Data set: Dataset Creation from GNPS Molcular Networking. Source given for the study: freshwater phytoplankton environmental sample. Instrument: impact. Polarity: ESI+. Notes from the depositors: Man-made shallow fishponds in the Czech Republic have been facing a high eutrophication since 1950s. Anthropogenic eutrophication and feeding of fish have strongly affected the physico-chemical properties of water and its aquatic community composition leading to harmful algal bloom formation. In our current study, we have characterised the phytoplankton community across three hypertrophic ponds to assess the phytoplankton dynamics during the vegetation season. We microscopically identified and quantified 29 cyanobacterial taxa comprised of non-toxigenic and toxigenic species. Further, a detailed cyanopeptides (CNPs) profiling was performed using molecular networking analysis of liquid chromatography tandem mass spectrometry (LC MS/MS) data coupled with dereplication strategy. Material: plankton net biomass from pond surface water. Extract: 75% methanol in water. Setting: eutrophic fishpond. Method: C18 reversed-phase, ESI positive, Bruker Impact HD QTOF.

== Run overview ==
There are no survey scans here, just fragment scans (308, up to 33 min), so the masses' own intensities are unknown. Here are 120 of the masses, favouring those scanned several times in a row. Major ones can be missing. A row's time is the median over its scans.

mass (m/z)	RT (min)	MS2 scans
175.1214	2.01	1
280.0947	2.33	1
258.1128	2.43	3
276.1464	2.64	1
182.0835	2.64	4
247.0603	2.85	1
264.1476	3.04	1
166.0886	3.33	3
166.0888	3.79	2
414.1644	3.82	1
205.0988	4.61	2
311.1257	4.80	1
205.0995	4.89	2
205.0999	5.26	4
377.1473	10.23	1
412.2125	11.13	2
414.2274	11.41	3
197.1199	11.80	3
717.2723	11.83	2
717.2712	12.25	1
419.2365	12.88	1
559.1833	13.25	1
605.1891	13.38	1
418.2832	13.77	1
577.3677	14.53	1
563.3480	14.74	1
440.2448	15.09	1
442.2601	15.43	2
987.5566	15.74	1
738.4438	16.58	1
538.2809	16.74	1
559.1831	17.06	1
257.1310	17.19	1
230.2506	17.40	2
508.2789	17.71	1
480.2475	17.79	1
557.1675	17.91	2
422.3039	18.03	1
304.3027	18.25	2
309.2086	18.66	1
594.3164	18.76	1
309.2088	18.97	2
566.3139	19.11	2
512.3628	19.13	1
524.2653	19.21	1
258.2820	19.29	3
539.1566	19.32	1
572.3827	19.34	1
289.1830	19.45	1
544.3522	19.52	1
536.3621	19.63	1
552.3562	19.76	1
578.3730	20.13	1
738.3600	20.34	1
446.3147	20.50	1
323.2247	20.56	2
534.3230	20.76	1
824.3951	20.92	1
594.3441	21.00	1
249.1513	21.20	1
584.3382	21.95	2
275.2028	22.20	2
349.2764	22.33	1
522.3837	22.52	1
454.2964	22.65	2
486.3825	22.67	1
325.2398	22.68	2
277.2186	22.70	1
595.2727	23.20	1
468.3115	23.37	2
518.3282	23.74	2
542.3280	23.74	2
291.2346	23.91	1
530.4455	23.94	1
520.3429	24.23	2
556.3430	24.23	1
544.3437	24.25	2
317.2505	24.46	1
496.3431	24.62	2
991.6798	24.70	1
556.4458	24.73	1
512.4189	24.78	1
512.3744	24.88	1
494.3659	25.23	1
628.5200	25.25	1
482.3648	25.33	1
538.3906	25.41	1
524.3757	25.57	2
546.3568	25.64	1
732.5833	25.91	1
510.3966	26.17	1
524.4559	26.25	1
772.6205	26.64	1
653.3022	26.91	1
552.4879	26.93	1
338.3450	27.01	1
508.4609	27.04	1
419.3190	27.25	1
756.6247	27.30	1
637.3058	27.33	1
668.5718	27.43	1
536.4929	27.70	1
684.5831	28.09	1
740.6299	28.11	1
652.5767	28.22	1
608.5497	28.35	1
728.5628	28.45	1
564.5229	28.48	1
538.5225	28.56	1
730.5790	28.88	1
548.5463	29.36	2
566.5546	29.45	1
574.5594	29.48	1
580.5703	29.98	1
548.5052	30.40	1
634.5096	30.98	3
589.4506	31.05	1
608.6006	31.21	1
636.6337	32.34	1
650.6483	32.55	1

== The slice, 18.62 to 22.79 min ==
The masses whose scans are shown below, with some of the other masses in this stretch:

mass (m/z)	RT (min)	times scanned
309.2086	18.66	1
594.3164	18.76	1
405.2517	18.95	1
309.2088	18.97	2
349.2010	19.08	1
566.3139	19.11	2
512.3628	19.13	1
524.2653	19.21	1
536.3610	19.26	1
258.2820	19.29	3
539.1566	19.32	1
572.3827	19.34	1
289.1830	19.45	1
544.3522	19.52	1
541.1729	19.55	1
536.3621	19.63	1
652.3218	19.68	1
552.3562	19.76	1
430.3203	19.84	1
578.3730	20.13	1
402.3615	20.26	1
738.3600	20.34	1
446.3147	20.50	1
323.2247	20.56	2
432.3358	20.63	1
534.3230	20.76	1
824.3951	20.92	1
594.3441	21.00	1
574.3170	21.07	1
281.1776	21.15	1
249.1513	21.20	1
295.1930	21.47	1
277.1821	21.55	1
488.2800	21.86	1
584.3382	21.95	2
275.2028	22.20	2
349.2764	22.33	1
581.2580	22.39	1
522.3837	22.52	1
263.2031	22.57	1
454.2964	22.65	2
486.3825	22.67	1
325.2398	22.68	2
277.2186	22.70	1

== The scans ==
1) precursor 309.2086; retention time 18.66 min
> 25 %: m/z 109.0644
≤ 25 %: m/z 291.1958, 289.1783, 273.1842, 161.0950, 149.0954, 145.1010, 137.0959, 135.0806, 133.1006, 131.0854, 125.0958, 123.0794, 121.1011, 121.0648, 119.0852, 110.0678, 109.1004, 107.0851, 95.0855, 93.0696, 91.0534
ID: Composition C18H29O4+; not identified further.
Annotated peaks: 291.1958 C18H27O3+ (H2O lost) | 273.1842 C18H25O2+ (2 H2O lost) | 149.0954 C10H13O+ | 145.1010 C11H13+ | 137.0959 C9H13O+ | 135.0806 C9H11O+ | 133.1006 C10H13+ | 131.0854 C10H11+ | 125.0958 C8H13O+ | 123.0794 C8H11O+ | 121.1011 C9H13+ | 121.0648 C8H9O+ | 119.0852 C9H11+ | 109.1004 C8H13+ | 109.0644 C7H9O+ | 107.0851 C8H11+ | 95.0855 C7H11+ | 93.0696 C7H9+ | 91.0534 C7H7+

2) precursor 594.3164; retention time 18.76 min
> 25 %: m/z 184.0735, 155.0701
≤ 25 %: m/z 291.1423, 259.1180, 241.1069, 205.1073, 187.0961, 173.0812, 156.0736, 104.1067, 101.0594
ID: Low-mass fragments fit 173.0812 C8H13O4+, 155.0701 C8H11O3+, 104.1067 C5H14NO+. Often a marker: 104.1067 (choline); isomers are possible.

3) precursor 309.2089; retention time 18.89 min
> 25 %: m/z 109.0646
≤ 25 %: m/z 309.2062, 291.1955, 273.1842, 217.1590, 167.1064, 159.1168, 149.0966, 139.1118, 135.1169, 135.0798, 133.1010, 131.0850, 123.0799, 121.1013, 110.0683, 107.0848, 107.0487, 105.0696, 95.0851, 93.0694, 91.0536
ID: Composition C18H29O4+; not identified further.
Annotated peaks: 309.2062 C18H29O4+ (precursor) | 291.1955 C18H27O3+ (H2O lost) | 273.1842 C18H25O2+ (2 H2O lost) | 217.1590 C15H21O+ (C3H8O3 lost) | 167.1064 C10H15O2+ | 159.1168 C12H15+ | 149.0966 C10H13O+ | 139.1118 C9H15O+ | 135.1169 C10H15+ | 135.0798 C9H11O+ | 133.1010 C10H13+ | 131.0850 C10H11+ | 123.0799 C8H11O+ | 121.1013 C9H13+ | 109.0646 C7H9O+ | 107.0848 C8H11+ | 107.0487 C7H7O+ | 105.0696 C8H9+ | 95.0851 C7H11+ | 93.0694 C7H9+ | 91.0536 C7H7+

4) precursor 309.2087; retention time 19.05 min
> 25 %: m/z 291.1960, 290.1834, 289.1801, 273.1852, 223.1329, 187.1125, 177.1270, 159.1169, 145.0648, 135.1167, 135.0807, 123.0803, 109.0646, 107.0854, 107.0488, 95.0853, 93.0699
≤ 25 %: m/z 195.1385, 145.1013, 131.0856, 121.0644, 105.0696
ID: Composition C18H29O4+; not identified further.
Annotated peaks: 291.1960 C18H27O3+ (H2O lost) | 273.1852 C18H25O2+ (2 H2O lost) | 223.1329 C13H19O3+ (C5H10O lost) | 195.1385 C12H19O2+ | 177.1270 C12H17O+ | 159.1169 C12H15+ | 145.1013 C11H13+ | 145.0648 C10H9O+ | 135.1167 C10H15+ | 135.0807 C9H11O+ | 131.0856 C10H11+ | 123.0803 C8H11O+ | 121.0644 C8H9O+ | 109.0646 C7H9O+ | 107.0854 C8H11+ | 107.0488 C7H7O+ | 105.0696 C8H9+ | 95.0853 C7H11+ | 93.0699 C7H9+

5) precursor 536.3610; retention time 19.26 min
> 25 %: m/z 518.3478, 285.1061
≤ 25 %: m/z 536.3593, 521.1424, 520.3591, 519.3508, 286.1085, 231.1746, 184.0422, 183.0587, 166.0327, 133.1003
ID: Tentative composition C30H50NO7+. This spectrum alone may not be enough to confirm it. Some main peaks are unassigned, so the spectrum may be mixed.

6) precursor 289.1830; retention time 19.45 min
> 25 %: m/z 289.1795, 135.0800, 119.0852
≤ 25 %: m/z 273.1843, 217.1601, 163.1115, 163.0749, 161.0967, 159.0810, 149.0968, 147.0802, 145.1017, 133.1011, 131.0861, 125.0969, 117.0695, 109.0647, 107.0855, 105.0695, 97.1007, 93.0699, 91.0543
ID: Composition C18H25O3+; not identified further.
Annotated peaks: 289.1795 C18H25O3+ (precursor) | 163.1115 C11H15O+ | 163.0749 C10H11O2+ | 161.0967 C11H13O+ | 159.0810 C11H11O+ | 149.0968 C10H13O+ | 147.0802 C10H11O+ | 145.1017 C11H13+ | 135.0800 C9H11O+ | 133.1011 C10H13+ | 131.0861 C10H11+ | 125.0969 C8H13O+ | 119.0852 C9H11+ | 117.0695 C9H9+ | 109.0647 C7H9O+ | 107.0855 C8H11+ | 105.0695 C8H9+ | 97.1007 C7H13+ | 93.0699 C7H9+ | 91.0543 C7H7+

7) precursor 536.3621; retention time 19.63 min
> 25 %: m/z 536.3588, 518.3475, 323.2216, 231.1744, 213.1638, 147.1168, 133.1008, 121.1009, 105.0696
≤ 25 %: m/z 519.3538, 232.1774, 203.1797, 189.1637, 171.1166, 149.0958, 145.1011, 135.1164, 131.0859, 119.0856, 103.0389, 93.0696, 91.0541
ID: Tentative composition C30H50NO7+. This spectrum alone may not be enough to confirm it.
Annotated peaks: 536.3588 C30H50NO7+ (precursor) | 518.3475 C30H48NO6+ (H2O lost) | 323.2216 C19H31O4+ | 231.1744 C16H23O+ | 213.1638 C16H21+ | 203.1797 C15H23+ | 189.1637 C14H21+ | 171.1166 C13H15+ | 149.0958 C10H13O+ | 147.1168 C11H15+ | 145.1011 C11H13+ | 135.1164 C10H15+ | 133.1008 C10H13+ | 131.0859 C10H11+ | 121.1009 C9H13+ | 119.0856 C9H11+ | 105.0696 C8H9+ | 103.0389 C4H7O3+ | 93.0696 C7H9+ | 91.0541 C7H7+

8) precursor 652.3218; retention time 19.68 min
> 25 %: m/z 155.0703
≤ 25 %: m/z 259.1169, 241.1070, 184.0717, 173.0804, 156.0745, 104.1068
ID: Likely formula C29H46O15 ([M+NH4]+, ion C29H50NO15+). Likely class: Carboxylic acids and derivatives.
Annotated peaks: 259.1169 C12H19O6+ | 241.1070 C12H17O5+ | 173.0804 C8H13O4+ | 155.0703 C8H11O3+
Chance of each structure for C29H46O15 [M+NH4]+: COC(=O)CC(C)OC(=O)CC(C)OC(=O)CC(C)OC(=O)CC(C)OC(=O)CC(C)OC(=O)CC(C)OC(=O)CC(C)O (in silico) 0.15 | not listed 0.85

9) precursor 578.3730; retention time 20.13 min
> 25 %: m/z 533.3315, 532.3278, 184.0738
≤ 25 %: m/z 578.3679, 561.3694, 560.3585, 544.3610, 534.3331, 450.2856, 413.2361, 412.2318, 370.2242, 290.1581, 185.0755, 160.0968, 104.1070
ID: Mass differences fit H2O to 560.3585, C2H6O to 532.3278. Low-mass fragments fit 160.0968 C7H14NO3+, 104.1070 C5H14NO+. Often a marker: 104.1070 (choline); isomers are possible.

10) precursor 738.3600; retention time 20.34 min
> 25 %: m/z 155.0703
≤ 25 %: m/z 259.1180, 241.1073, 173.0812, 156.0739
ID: Likely formula C33H52O17 ([M+NH4]+, ion C33H56NO17+). Likely class: Carboxylic acids and derivatives.
Annotated peaks: 259.1180 C12H19O6+ | 241.1073 C12H17O5+ | 173.0812 C8H13O4+ | 155.0703 C8H11O3+
Chance of each structure for C33H52O17 [M+NH4]+: COC(=O)CC(C)OC(=O)CC(C)OC(=O)CC(C)OC(=O)CC(C)OC(=O)CC(C)OC(=O)CC(C)OC(=O)CC(C)OC(=O)CC(C)O (in silico) 0.19 | not listed 0.81

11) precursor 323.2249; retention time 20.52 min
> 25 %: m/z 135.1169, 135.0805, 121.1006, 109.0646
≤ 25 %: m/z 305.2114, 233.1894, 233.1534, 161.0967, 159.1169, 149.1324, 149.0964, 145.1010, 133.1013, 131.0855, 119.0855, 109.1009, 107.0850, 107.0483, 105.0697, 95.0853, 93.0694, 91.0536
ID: Level 3: related to the [M+H]+ ion of Normethandrone, CC1(O)CCC2C3CCC4=CC(=O)CCC4C3CCC21C, with +H2O2 (+34.0055 Da). (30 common, 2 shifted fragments) So [M+H]+ of C19H30O4. The formula is firmer than the structure.
Annotated peaks: 305.2114 C19H29O3+ (H2O lost) | 161.0967 C11H13O+ | 159.1169 C12H15+ | 149.1324 C11H17+ | 149.0964 C10H13O+ | 145.1010 C11H13+ | 135.1169 C10H15+ | 135.0805 C9H11O+ | 133.1013 C10H13+ | 131.0855 C10H11+ | 121.1006 C9H13+ | 119.0855 C9H11+ | 109.1009 C8H13+ | 109.0646 C7H9O+ | 107.0850 C8H11+ | 107.0483 C7H7O+ | 105.0697 C8H9+ | 95.0853 C7H11+ | 93.0694 C7H9+ | 91.0536 C7H7+

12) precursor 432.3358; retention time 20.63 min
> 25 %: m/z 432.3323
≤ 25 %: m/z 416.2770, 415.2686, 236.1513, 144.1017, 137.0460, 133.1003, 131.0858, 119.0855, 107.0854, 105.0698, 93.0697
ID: Low-mass fragments fit 144.1017 C7H14NO2+, 137.0460 C5H5N4O+, 131.0858 C10H11+, 119.0855 C9H11+, 107.0854 C8H11+, 105.0698 C8H9+, 93.0697 C7H9+.

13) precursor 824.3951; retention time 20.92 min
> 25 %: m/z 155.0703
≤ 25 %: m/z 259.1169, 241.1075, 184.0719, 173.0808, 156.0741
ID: Low-mass fragments fit 173.0808 C8H13O4+, 155.0703 C8H11O3+.

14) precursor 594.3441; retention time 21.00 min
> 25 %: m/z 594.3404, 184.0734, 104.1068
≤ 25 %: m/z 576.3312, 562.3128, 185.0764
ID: Candidate ion formulas, none certain: C28H53NO10P+ 0.75; C33H49NNaO7+ 0.22. The first would be C28H52NO10P as [M+H]+. Under C28H53NO10P+: fragment formulas: 576.3312 C28H51NO9P+, 562.3128 C27H49NO9P+, 184.0734 C5H15NO4P+, 104.1068 C5H14NO+.

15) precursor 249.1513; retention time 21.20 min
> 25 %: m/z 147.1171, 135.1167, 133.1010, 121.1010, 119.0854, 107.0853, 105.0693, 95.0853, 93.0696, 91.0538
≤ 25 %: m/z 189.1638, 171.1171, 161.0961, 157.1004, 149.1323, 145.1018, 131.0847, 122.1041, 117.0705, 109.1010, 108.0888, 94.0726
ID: Composition C15H21O3+; not identified further.
Annotated peaks: 171.1171 C13H15+ (C2H6O3 lost) | 161.0961 C11H13O+ (C4H8O2 lost) | 157.1004 C12H13+ (C3H8O3 lost) | 149.1323 C11H17+ | 147.1171 C11H15+ | 145.1018 C11H13+ | 135.1167 C10H15+ | 133.1010 C10H13+ | 131.0847 C10H11+ | 121.1010 C9H13+ | 119.0854 C9H11+ | 117.0705 C9H9+ | 109.1010 C8H13+ | 107.0853 C8H11+ | 105.0693 C8H9+ | 95.0853 C7H11+ | 93.0696 C7H9+ | 91.0538 C7H7+

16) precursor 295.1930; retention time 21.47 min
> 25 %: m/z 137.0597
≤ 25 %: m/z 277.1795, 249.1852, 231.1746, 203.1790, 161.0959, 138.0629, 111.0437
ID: Composition C17H27O4+; not identified further.
Annotated peaks: 277.1795 C17H25O3+ (H2O lost) | 249.1852 C16H25O2+ (CH2O2 lost) | 231.1746 C16H23O+ (CH2O2 + H2O lost) | 203.1790 C15H23+ (C2H4O4 lost) | 161.0959 C11H13O+ | 137.0597 C8H9O2+ | 111.0437 C6H7O2+

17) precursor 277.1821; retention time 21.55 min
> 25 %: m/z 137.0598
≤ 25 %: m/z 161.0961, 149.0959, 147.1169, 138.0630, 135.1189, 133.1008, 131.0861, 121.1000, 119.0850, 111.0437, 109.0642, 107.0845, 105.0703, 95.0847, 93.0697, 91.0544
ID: Composition C17H25O3+; not identified further.
Annotated peaks: 161.0961 C11H13O+ | 149.0959 C10H13O+ | 147.1169 C11H15+ | 137.0598 C8H9O2+ | 133.1008 C10H13+ | 131.0861 C10H11+ | 119.0850 C9H11+ | 111.0437 C6H7O2+ | 109.0642 C7H9O+ | 105.0703 C8H9+ | 95.0847 C7H11+ | 93.0697 C7H9+ | 91.0544 C7H7+

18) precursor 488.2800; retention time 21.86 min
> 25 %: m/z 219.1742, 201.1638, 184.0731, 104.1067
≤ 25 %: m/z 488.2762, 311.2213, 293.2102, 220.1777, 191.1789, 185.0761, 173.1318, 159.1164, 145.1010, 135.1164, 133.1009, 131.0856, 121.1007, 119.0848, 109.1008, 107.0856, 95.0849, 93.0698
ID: lysophosphatidylcholine; LPC 16:4; C24H42NO7P; [M+H]+. The chain is known only by its carbons and double bonds.
Annotated peaks: 488.2762 C24H43NO7P+ (precursor) | 311.2213 C18H31O4+ | 293.2102 C18H29O3+ | 219.1742 C15H23O+ | 201.1638 C15H21+ | 191.1789 C14H23+ | 184.0731 C5H15NO4P+ | 173.1318 C13H17+ | 159.1164 C12H15+ | 145.1010 C11H13+ | 135.1164 C10H15+ | 133.1009 C10H13+ | 131.0856 C10H11+ | 121.1007 C9H13+ | 119.0848 C9H11+ | 109.1008 C8H13+ | 107.0856 C8H11+ | 104.1067 C5H14NO+ | 95.0849 C7H11+ | 93.0698 C7H9+

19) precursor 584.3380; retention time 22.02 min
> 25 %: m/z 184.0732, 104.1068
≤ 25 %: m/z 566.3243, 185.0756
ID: Likely formula C30H50NO8P ([M+H]+, ion C30H51NO8P+). Likely class: Glycerophospholipids.
Annotated peaks: 566.3243 C30H49NO7P+ (H2O lost) | 184.0732 C5H15NO4P+ | 104.1068 C5H14NO+

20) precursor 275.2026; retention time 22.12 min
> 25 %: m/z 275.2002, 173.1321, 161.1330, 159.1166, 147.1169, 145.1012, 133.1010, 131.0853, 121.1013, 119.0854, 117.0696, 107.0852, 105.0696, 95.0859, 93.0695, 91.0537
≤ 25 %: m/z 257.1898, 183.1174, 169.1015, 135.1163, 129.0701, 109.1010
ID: Composition C18H27O2+; not identified further. Likely class: Fatty Acyls.
Annotated peaks: 275.2002 C18H27O2+ (precursor) | 257.1898 C18H25O+ (H2O lost) | 173.1321 C13H17+ | 161.1330 C12H17+ | 159.1166 C12H15+ | 147.1169 C11H15+ | 145.1012 C11H13+ | 135.1163 C10H15+ | 133.1010 C10H13+ | 131.0853 C10H11+ | 129.0701 C10H9+ | 121.1013 C9H13+ | 119.0854 C9H11+ | 117.0696 C9H9+ | 109.1010 C8H13+ | 107.0852 C8H11+ | 105.0696 C8H9+ | 95.0859 C7H11+ | 93.0695 C7H9+ | 91.0537 C7H7+

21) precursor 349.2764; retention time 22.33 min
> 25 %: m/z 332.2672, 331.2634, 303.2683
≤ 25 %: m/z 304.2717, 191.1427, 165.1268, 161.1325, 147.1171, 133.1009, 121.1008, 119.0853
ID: Likely formula C22H36O3 ([M+H]+, ion C22H37O3+).
Annotated peaks: 331.2634 C22H35O2+ (H2O lost) | 303.2683 C21H35O+ (CH2O2 lost) | 191.1427 C13H19O+ | 165.1268 C11H17O+ | 161.1325 C12H17+ | 147.1171 C11H15+ | 133.1009 C10H13+ | 121.1008 C9H13+ | 119.0853 C9H11+

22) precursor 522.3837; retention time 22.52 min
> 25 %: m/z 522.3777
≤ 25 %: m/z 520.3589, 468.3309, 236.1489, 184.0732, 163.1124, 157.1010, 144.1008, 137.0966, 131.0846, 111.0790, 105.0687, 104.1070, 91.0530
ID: Fragments are those of a lyso-DGTS or lyso-DGTA betaine lipid. Mass fits LDGTS 20:4, C30H51NO6, as [M+H]+. The chain is known only by its carbons and double bonds.
Annotated peaks: 522.3777 C30H52NO6+ (precursor) | 468.3309 C26H46NO6+ (C4H6 lost) | 236.1489 C10H22NO5+ | 163.1124 C11H15O+ | 157.1010 C12H13+ | 137.0966 C9H13O+ | 131.0846 C10H11+

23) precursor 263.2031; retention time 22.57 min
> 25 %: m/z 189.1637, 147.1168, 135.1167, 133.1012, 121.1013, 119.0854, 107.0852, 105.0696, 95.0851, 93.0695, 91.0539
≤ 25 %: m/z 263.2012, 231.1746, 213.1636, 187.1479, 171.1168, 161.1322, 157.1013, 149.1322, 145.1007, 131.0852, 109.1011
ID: Composition C17H27O2+; not identified further.
Annotated peaks: 263.2012 C17H27O2+ (precursor) | 231.1746 C16H23O+ (CH4O lost) | 213.1636 C16H21+ | 189.1637 C14H21+ (C3H6O2 lost) | 187.1479 C14H19+ (C3H8O2 lost) | 161.1322 C12H17+ | 149.1322 C11H17+ | 147.1168 C11H15+ | 145.1007 C11H13+ | 135.1167 C10H15+ | 133.1012 C10H13+ | 131.0852 C10H11+ | 121.1013 C9H13+ | 119.0854 C9H11+ | 109.1011 C8H13+ | 107.0852 C8H11+ | 105.0696 C8H9+ | 95.0851 C7H11+ | 93.0695 C7H9+ | 91.0539 C7H7+

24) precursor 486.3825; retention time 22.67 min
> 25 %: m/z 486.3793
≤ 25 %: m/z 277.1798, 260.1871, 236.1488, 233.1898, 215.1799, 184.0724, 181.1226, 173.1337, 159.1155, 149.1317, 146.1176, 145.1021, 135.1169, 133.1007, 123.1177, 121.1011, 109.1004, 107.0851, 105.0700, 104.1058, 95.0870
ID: Tentative composition C27H52NO6+.
Annotated peaks: 486.3793 C27H52NO6+ (precursor) | 236.1488 C10H22NO5+ | 233.1898 C16H25O+ | 215.1799 C16H23+ | 181.1226 C11H17O2+ | 149.1317 C11H17+ | 146.1176 C7H16NO2+ | 145.1021 C11H13+ | 135.1169 C10H15+ | 133.1007 C10H13+ | 123.1177 C9H15+ | 121.1011 C9H13+ | 109.1004 C8H13+ | 107.0851 C8H11+ | 105.0700 C8H9+

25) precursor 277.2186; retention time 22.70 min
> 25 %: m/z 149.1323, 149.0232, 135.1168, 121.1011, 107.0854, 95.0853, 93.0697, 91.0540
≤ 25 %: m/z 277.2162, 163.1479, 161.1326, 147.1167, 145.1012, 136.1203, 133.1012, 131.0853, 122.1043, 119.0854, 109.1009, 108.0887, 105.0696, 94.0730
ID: Composition C18H29O2+; not identified further. Likely class: Fatty Acyls.
Annotated peaks: 277.2162 C18H29O2+ (precursor) | 163.1479 C12H19+ | 161.1326 C12H17+ | 149.1323 C11H17+ | 147.1167 C11H15+ | 145.1012 C11H13+ | 135.1168 C10H15+ | 133.1012 C10H13+ | 131.0853 C10H11+ | 121.1011 C9H13+ | 119.0854 C9H11+ | 109.1009 C8H13+ | 107.0854 C8H11+ | 105.0696 C8H9+ | 95.0853 C7H11+ | 93.0697 C7H9+ | 91.0540 C7H7+

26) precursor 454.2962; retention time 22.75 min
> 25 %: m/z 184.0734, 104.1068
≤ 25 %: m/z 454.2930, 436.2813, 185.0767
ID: LPC 13:0, C21H44NO7P, [M+H]+; lysophosphatidylcholine by its class-specific fragments.
Annotated peaks: 454.2930 C21H45NO7P+ (precursor) | 436.2813 C21H43NO6P+ (H2O lost) | 184.0734 C5H15NO4P+ | 104.1068 C5H14NO+

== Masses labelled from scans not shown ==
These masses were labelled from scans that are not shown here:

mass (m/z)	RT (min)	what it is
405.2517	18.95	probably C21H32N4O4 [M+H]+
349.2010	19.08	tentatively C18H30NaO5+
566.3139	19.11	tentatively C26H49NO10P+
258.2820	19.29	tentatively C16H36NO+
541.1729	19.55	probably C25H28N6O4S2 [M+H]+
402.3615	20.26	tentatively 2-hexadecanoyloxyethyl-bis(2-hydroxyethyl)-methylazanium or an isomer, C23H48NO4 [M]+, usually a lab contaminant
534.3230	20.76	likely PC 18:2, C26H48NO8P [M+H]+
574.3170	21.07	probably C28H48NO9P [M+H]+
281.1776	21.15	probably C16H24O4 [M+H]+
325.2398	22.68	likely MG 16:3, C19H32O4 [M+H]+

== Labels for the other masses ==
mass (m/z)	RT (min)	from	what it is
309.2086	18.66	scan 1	C18H29O4+
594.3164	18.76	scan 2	unknown
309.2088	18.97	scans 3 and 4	C18H29O4+
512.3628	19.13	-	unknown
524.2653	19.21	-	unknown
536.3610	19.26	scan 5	tentatively C30H50NO7+ (the spectrum may be mixed)
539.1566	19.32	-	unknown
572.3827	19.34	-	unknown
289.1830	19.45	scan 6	C18H25O3+
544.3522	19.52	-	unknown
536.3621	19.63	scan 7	tentatively C30H50NO7+
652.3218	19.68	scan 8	probably C29H46O15 [M+NH4]+
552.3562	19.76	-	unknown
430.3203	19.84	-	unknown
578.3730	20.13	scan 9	unknown
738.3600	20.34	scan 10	probably C33H52O17 [M+NH4]+
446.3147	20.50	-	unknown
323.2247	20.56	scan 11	probably C19H30O4 [M+H]+
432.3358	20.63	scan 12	unknown
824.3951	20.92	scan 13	unknown
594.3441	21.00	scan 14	unknown
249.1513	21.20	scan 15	C15H21O3+
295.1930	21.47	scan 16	C17H27O4+
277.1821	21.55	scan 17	C17H25O3+
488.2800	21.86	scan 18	LPC 16:4, C24H42NO7P [M+H]+
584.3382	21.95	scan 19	probably C30H50NO8P [M+H]+
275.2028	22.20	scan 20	C18H27O2+
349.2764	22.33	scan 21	probably C22H36O3 [M+H]+
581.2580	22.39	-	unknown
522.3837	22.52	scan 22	LDGTS 20:4, C30H51NO6 [M+H]+
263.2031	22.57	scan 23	C17H27O2+
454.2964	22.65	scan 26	LPC 13:0, C21H44NO7P [M+H]+
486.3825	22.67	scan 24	tentatively C27H52NO6+
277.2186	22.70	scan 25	C18H29O2+